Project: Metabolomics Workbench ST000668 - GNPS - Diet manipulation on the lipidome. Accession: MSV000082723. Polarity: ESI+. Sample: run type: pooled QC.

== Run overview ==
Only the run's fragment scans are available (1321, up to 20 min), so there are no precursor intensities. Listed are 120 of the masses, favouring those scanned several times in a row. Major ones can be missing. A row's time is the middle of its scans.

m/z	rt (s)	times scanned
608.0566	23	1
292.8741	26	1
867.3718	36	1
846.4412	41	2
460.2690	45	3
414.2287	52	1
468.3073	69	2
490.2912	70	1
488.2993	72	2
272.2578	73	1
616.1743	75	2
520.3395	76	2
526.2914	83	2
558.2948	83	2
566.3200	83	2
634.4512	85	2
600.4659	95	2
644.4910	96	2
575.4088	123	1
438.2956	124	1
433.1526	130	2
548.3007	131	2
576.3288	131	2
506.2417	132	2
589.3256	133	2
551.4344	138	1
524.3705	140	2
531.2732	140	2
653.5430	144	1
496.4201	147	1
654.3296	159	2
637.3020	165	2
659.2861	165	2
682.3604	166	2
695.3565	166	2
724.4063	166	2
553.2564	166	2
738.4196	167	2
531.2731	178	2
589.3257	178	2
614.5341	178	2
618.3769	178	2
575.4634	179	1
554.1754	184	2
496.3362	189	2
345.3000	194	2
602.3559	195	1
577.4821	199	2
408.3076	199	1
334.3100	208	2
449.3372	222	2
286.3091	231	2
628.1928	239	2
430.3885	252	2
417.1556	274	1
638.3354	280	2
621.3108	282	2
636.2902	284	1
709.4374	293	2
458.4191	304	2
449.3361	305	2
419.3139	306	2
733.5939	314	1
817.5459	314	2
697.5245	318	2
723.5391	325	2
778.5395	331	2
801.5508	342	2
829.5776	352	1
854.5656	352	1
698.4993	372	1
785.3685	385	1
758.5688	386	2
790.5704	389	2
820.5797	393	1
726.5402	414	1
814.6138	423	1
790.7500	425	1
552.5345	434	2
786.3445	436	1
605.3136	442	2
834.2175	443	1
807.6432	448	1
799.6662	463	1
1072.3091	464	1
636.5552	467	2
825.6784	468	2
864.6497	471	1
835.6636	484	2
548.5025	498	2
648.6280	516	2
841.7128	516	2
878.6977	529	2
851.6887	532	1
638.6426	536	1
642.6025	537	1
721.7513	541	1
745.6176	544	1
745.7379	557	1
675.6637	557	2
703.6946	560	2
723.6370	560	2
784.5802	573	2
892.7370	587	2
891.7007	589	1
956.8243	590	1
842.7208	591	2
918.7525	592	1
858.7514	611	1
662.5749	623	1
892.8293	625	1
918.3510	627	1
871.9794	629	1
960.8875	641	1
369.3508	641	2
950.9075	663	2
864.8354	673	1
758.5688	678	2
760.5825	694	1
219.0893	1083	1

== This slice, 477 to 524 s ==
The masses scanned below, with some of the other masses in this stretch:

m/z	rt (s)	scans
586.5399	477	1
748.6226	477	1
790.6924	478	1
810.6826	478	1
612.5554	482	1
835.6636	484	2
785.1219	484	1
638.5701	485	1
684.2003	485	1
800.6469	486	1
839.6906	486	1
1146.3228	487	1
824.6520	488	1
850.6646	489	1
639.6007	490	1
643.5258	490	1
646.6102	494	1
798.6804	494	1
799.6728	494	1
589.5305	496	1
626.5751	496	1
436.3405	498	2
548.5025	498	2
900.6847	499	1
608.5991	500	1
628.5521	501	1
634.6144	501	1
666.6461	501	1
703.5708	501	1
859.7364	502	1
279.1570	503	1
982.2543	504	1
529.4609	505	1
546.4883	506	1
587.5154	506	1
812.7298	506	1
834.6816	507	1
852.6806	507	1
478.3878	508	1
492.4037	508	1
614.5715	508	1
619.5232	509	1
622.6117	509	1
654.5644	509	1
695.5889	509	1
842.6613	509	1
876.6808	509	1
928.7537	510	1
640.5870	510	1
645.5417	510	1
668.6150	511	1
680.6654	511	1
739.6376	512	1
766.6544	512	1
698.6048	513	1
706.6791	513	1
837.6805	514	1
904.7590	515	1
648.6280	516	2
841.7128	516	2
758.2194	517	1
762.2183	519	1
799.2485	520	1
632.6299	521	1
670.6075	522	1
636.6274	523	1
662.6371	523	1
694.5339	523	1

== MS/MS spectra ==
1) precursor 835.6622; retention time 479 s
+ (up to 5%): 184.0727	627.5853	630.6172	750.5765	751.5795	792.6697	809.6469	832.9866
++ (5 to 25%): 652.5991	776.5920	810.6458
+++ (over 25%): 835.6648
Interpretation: Lipid SM 42:2;O2 (C47H93N2O6P, [M+Na]+); chains and positions are not fixed.
Peaks: 776.5920 C44H84NNaO6P+ (loss of C3H9N); 835.6648 C47H93N2NaO6P+ (precursor)

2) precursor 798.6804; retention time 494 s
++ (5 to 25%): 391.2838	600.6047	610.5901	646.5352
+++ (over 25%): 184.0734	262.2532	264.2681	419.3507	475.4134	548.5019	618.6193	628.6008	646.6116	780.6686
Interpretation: hexosylceramide; HexCer 41:1;O2; C47H91NO8; [M+H]+.
Peaks: 262.2532 C18H32N+; 264.2681 C18H34N+; 391.2838 C24H39O4+; 419.3507 C27H47O3+; 548.5019 C35H66NO3+; 600.6047 C41H78NO+ (loss of C6H14O7); 618.6193 C41H80NO2+ (loss of C6H12O6); 646.6116 C42H80NO3+ (loss of C5H12O5); 780.6686 C47H90NO7+ (loss of H2O)

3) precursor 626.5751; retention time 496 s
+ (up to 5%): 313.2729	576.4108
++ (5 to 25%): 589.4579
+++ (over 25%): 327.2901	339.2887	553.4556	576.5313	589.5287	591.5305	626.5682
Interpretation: Ion formula probably C38H76NO5+. A better scan would help confirm this.
Peaks: 327.2901 C20H39O3+; 339.2887 C21H39O3+; 576.5313 C37H70NO3+; 591.5305 C38H71O4+ (loss of H2O + NH3); 626.5682 C38H76NO5+ (precursor)

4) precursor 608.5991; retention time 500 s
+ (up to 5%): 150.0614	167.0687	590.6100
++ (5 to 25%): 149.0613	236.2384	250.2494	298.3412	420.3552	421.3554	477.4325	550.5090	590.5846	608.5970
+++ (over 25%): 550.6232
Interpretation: Ion formula C39H78NO3+; adduct and structure open. Much of the strong signal is not assigned to this ion.

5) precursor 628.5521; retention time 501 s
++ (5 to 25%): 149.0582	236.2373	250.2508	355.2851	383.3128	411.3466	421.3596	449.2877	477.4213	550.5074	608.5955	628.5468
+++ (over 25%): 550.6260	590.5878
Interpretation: Ion formula probably C37H74NO6+. Much of the strong signal is not assigned to this ion.

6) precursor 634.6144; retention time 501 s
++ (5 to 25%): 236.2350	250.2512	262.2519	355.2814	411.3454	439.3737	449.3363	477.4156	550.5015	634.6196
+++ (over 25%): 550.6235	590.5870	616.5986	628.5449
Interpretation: Ion formula probably C41H80NO3+.

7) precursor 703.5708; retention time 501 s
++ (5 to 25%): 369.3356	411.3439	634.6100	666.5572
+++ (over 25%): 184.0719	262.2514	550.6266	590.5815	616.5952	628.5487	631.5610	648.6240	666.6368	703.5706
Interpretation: Level 3: SM 34:1;O2 | C39H79N2O6P | [M+H]+.
Peaks: 184.0719 C5H15NO4P+; 262.2514 C18H32N+; 369.3356 C23H45O3+; 550.6266 C38H80N+ (loss of CNO6P); 703.5706 C39H80N2O6P+ (precursor)

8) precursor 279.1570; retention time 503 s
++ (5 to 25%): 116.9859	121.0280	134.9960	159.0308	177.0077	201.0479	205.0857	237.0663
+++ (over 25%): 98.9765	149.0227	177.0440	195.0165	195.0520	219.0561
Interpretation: C16H23O4+; most likely C16H22O4 as [M+H]+. No structure assigned. Much of the strong signal is not assigned to this ion.

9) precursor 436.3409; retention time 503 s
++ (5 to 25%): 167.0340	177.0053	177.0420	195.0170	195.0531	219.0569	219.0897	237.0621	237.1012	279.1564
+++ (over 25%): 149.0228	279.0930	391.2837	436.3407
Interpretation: Ion formula probably C26H46NO4+.

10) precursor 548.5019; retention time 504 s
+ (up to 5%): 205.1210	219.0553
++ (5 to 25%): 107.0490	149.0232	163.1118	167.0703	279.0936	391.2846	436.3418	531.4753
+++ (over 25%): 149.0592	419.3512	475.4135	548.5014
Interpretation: Likely Irganox 1076, CCCCCCCCCCCCCCCCCCOC(=O)CCc1cc(C(C)(C)C)c(O)c(C(C)(C)C)c1 or a close isomer (C35H62O3, [M+NH4]+).
Peaks: 107.0490 C7H7O+; 149.0592 C9H9O2+; 163.1118 C11H15O+; 167.0703 C9H11O3+; 205.1210 C13H17O2+; 419.3512 C27H47O3+ (loss of C8H19N); 475.4135 C31H55O3+ (loss of C4H11N); 531.4753 C35H63O3+ (loss of NH3); 548.5014 C35H66NO3+ (precursor)

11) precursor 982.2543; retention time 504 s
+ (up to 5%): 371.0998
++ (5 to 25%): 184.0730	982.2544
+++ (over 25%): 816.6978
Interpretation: Reads as siloxane background ion. A better scan would help confirm this.

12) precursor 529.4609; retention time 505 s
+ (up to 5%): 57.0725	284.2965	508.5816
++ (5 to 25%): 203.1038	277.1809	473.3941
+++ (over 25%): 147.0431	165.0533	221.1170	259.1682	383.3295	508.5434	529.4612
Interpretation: Ion formula C35H61O3+; adduct and structure open.
Peaks: 147.0431 C9H7O2+; 165.0533 C9H9O3+; 221.1170 C13H17O3+; 259.1682 C17H23O2+; 277.1809 C17H25O3+; 383.3295 C27H43O+ (loss of C8H18O2); 529.4612 C35H61O3+ (precursor)

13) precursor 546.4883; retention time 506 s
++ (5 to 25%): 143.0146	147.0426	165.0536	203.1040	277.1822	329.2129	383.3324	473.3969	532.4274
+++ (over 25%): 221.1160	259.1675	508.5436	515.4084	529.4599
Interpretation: Ion formula probably C35H64NO3+. This ion alone may not settle the call.
Peaks: 165.0536 C9H9O3+; 221.1160 C13H17O3+; 259.1675 C17H23O2+; 473.3969 C31H53O3+ (loss of C4H11N); 529.4599 C35H61O3+ (loss of NH3)

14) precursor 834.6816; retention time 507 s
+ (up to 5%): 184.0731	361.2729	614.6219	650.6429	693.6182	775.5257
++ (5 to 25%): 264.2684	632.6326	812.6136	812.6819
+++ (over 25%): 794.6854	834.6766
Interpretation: Likely the lipid HexCer 42:1;O2 (C48H93NO8, [M+Na]+). This ion alone may not settle the call.
Peaks: 264.2684 C18H34N+; 650.6429 C42H84NO3+ (loss of C6H9NaO5); 834.6766 C48H93NNaO8+ (precursor)

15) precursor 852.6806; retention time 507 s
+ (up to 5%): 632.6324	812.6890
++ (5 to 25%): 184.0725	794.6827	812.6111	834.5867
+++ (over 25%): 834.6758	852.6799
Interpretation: A weak lead: PC O-42:4, C50H94NO7P, [M+H]+. A better scan would help confirm this.
Peaks: 184.0725 C5H15NO4P+; 834.6758 C50H93NO6P+ (loss of H2O); 852.6799 C50H95NO7P+ (precursor)

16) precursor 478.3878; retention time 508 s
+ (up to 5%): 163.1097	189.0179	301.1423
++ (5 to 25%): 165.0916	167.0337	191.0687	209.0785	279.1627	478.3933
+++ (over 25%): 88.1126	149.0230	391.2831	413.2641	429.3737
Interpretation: Ion formula C29H52NO4+; adduct and structure open. A better scan would help confirm this.
Peaks: 88.1126 C5H14N+; 149.0230 C8H5O3+; 165.0916 C10H13O2+; 167.0337 C8H7O4+; 191.0687 C11H11O3+; 391.2831 C24H39O4+ (loss of C5H13N); 478.3933 C29H52NO4+ (precursor)

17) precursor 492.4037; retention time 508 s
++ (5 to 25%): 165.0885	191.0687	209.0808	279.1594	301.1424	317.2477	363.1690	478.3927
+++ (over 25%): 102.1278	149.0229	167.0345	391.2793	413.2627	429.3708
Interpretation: Ion formula probably C30H54NO4+. Possibly formed in the source.
Peaks: 102.1278 C6H16N+; 149.0229 C8H5O3+; 167.0345 C8H7O4+; 191.0687 C11H11O3+; 209.0808 C11H13O4+; 279.1594 C16H23O4+; 317.2477 C21H33O2+ (loss of C9H21NO2); 429.3708 C29H49O2+ (loss of CH5NO2)

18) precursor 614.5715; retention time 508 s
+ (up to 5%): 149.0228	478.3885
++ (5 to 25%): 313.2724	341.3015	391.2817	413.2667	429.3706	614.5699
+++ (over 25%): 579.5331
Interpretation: Ion formula probably C37H76NO5+.
Peaks: 313.2724 C19H37O3+; 579.5331 C37H71O4+ (loss of H2O + NH3); 614.5699 C37H76NO5+ (precursor)

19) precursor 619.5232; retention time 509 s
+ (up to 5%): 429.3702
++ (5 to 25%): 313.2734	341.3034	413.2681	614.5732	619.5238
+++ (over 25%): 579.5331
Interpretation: Ion formula probably C37H72NaO5+.
Peaks: 313.2734 C19H37O3+; 341.3034 C21H41O3+; 619.5238 C37H72NaO5+ (precursor)

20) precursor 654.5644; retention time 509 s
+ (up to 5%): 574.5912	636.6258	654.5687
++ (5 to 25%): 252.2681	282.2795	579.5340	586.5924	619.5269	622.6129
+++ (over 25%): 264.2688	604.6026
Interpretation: Ion formula probably C39H76NO6+. A better scan would help confirm this. Much of the strong signal is not assigned to this ion.

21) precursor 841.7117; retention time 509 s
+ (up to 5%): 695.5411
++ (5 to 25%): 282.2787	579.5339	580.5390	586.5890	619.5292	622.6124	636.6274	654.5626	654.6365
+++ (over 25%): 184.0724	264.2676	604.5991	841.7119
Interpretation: A weak lead: SM 44:2;O2, C49H97N2O6P, [M+H]+. A better scan would help confirm this.
Peaks: 184.0724 C5H15NO4P+; 264.2676 C18H34N+; 282.2787 C18H36NO+; 586.5890 C40H76NO+; 604.5991 C40H78NO2+; 622.6124 C40H80NO3+; 636.6274 C41H82NO3+; 841.7119 C49H98N2O6P+ (precursor)

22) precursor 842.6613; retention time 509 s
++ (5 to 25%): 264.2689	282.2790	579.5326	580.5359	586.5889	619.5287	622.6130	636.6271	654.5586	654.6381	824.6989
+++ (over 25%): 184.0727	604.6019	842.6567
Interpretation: phosphatidylcholine; PC 40:2; C48H92NO8P; [M+H]+.
Peaks: 184.0727 C5H15NO4P+; 264.2689 C18H34N+; 282.2790 C18H36NO+; 579.5326 C37H71O4+; 586.5889 C40H76NO+; 604.6019 C40H78NO2+; 619.5287 C39H71O5+; 622.6130 C40H80NO3+; 636.6271 C41H82NO3+; 654.5586 C39H77NO4P+ (loss of C9H16O4); 654.6381 C41H84NO4+ (loss of C7H9O4P); 842.6567 C48H93NO8P+ (precursor)

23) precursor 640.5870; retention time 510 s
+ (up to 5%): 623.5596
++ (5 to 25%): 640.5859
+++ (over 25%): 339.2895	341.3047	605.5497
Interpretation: diacylglycerol; DG 18:0_18:1; C39H74O5; [M+NH4]+.
Peaks: 339.2895 C21H39O3+; 341.3047 C21H41O3+; 605.5497 C39H73O4+ (loss of H2O + NH3); 640.5859 C39H78NO5+ (precursor)

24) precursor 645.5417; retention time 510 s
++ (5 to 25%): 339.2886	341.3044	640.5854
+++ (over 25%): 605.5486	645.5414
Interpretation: Comes out with scan 23, and together they fit one molecule, C39H74O5, as [M+NH4]+ there and [M+Na]+ here. The ion is then C39H74NaO5+.
Peaks: 341.3044 C21H41O3+; 645.5414 C39H74NaO5+ (precursor)

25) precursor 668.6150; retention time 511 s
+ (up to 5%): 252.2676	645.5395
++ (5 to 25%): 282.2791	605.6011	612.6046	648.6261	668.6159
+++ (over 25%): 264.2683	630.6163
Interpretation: Ion formula probably C41H82NO5+.

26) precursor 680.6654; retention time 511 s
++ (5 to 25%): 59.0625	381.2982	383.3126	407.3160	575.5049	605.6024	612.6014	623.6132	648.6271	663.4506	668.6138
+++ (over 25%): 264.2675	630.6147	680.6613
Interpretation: Reads as inorganic or metal-containing ion. A better scan would help confirm this.

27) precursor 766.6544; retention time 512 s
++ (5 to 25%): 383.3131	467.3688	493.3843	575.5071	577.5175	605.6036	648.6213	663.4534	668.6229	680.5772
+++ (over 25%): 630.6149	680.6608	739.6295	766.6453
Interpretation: A weak lead: HexCer 40:1;O2, C46H89NO8, [M+H-H2O]+.
Peaks: 383.3131 C23H43O4+; 575.5071 C37H67O4+ (loss of C9H21NO3); 577.5175 C37H69O4+ (loss of C9H19NO3); 605.6036 C44H77+; 630.6149 C42H80NO2+ (loss of C4H8O5); 668.6229 C41H82NO5+ (loss of C5H6O2); 680.5772 C41H78NO6+ (loss of C5H10O)

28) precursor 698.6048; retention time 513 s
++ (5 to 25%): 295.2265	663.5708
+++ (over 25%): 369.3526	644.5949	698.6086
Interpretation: Ion formula C45H80NO4+; adduct and structure open.
Peaks: 295.2265 C18H31O3+; 369.3526 C27H45+; 644.5949 C42H78NO3+ (loss of C3H2O); 663.5708 C45H75O3+ (loss of H2O + NH3); 698.6086 C45H80NO4+ (precursor)

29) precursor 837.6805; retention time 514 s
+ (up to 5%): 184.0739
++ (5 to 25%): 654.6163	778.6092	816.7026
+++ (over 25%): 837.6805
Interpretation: C47H95N2NaO6P+; most likely C47H95N2O6P as [M+Na]+. No structure assigned.
Peaks: 778.6092 C44H86NNaO6P+ (loss of C3H9N); 837.6805 C47H95N2NaO6P+ (precursor)

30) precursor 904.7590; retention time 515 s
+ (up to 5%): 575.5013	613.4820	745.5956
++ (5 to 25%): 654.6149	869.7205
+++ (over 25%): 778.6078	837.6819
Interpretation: Ion formula C55H102NO8+; adduct and structure open.

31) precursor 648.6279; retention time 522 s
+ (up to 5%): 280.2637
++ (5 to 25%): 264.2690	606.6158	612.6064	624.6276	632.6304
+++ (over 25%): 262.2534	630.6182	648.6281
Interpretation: Ion formula C42H82NO3+; adduct and structure open.
Peaks: 262.2534 C18H32N+; 264.2690 C18H34N+; 280.2637 C18H34NO+; 606.6158 C40H80NO2+ (loss of C2H2O); 612.6064 C42H78NO+ (loss of 2 H2O); 630.6182 C42H80NO2+ (loss of H2O); 648.6281 C42H82NO3+ (precursor)

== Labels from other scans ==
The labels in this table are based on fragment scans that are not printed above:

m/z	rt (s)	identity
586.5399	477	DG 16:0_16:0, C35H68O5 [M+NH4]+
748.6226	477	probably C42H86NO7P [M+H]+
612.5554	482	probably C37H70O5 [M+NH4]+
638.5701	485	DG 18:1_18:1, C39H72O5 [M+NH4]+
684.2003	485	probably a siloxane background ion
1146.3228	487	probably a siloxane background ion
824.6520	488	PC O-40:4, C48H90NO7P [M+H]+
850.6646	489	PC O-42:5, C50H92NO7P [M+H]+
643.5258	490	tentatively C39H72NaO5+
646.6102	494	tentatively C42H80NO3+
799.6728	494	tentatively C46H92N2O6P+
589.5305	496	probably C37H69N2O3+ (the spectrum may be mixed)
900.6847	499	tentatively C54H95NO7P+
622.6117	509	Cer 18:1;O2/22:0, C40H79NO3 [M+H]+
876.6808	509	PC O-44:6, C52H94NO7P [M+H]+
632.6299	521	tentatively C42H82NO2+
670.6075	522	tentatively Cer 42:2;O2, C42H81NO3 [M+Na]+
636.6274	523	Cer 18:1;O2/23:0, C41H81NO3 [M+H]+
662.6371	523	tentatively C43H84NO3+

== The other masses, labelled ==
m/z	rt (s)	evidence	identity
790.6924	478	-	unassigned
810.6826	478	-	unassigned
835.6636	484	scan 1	SM 42:2;O2, C47H93N2O6P [M+Na]+
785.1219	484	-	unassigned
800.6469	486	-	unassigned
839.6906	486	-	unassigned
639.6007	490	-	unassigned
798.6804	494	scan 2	HexCer 41:1;O2, C47H91NO8 [M+H]+
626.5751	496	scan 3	tentatively C38H76NO5+
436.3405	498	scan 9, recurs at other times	tentatively C26H46NO4+ (perhaps background, or a peak's tail)
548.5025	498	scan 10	likely Irganox 1076 or an isomer, C35H62O3 [M+NH4]+, usually a lab contaminant
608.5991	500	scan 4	probably C39H78NO3+ (the spectrum may be mixed)
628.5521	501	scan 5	tentatively C37H74NO6+ (the spectrum may be mixed)
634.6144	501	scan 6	tentatively C41H80NO3+
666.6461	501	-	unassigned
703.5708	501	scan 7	SM 34:1;O2, C39H79N2O6P [M+H]+
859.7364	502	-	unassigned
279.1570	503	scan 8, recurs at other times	probably C16H22O4 [M+H]+ (the spectrum may be mixed) (perhaps background, or a peak's tail)
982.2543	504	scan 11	probably a siloxane background ion
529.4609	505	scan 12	C35H61O3+
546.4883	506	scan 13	tentatively C35H64NO3+
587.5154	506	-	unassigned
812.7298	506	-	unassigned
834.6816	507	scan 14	likely HexCer 42:1;O2, C48H93NO8 [M+Na]+
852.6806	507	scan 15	tentatively PC O-42:4, C50H94NO7P [M+H]+
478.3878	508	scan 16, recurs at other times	probably C29H52NO4+ (perhaps background, or a peak's tail)
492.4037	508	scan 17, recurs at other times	tentatively C30H54NO4+ (perhaps background, or a peak's tail)
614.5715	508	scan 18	tentatively C37H76NO5+
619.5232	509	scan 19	tentatively C37H72NaO5+
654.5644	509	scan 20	tentatively C39H76NO6+ (the spectrum may be mixed)
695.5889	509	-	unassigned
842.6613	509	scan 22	PC 40:2, C48H92NO8P [M+H]+
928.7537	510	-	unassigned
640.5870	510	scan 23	DG 18:0_18:1, C39H74O5 [M+NH4]+
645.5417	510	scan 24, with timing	probably [M+Na]+ of the molecule that gives 640.5870 (DG 18:0_18:1)
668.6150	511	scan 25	tentatively C41H82NO5+
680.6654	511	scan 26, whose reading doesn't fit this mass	unassigned
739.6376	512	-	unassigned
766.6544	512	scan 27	tentatively HexCer 40:1;O2, C46H89NO8 [M+H-H2O]+
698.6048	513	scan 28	C45H80NO4+
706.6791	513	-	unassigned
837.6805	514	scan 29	probably C47H95N2O6P [M+Na]+
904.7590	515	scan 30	probably C55H102NO8+
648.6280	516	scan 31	C42H82NO3+
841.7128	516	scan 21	tentatively SM 44:2;O2, C49H97N2O6P [M+H]+
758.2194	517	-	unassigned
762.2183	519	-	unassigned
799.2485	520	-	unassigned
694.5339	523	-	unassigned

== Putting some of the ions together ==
- At 510 s, 2 masses probably come from one molecule, DG 18:0_18:1 (C39H74O5): 640.5870 [M+NH4]+ and 645.5417 [M+Na]+.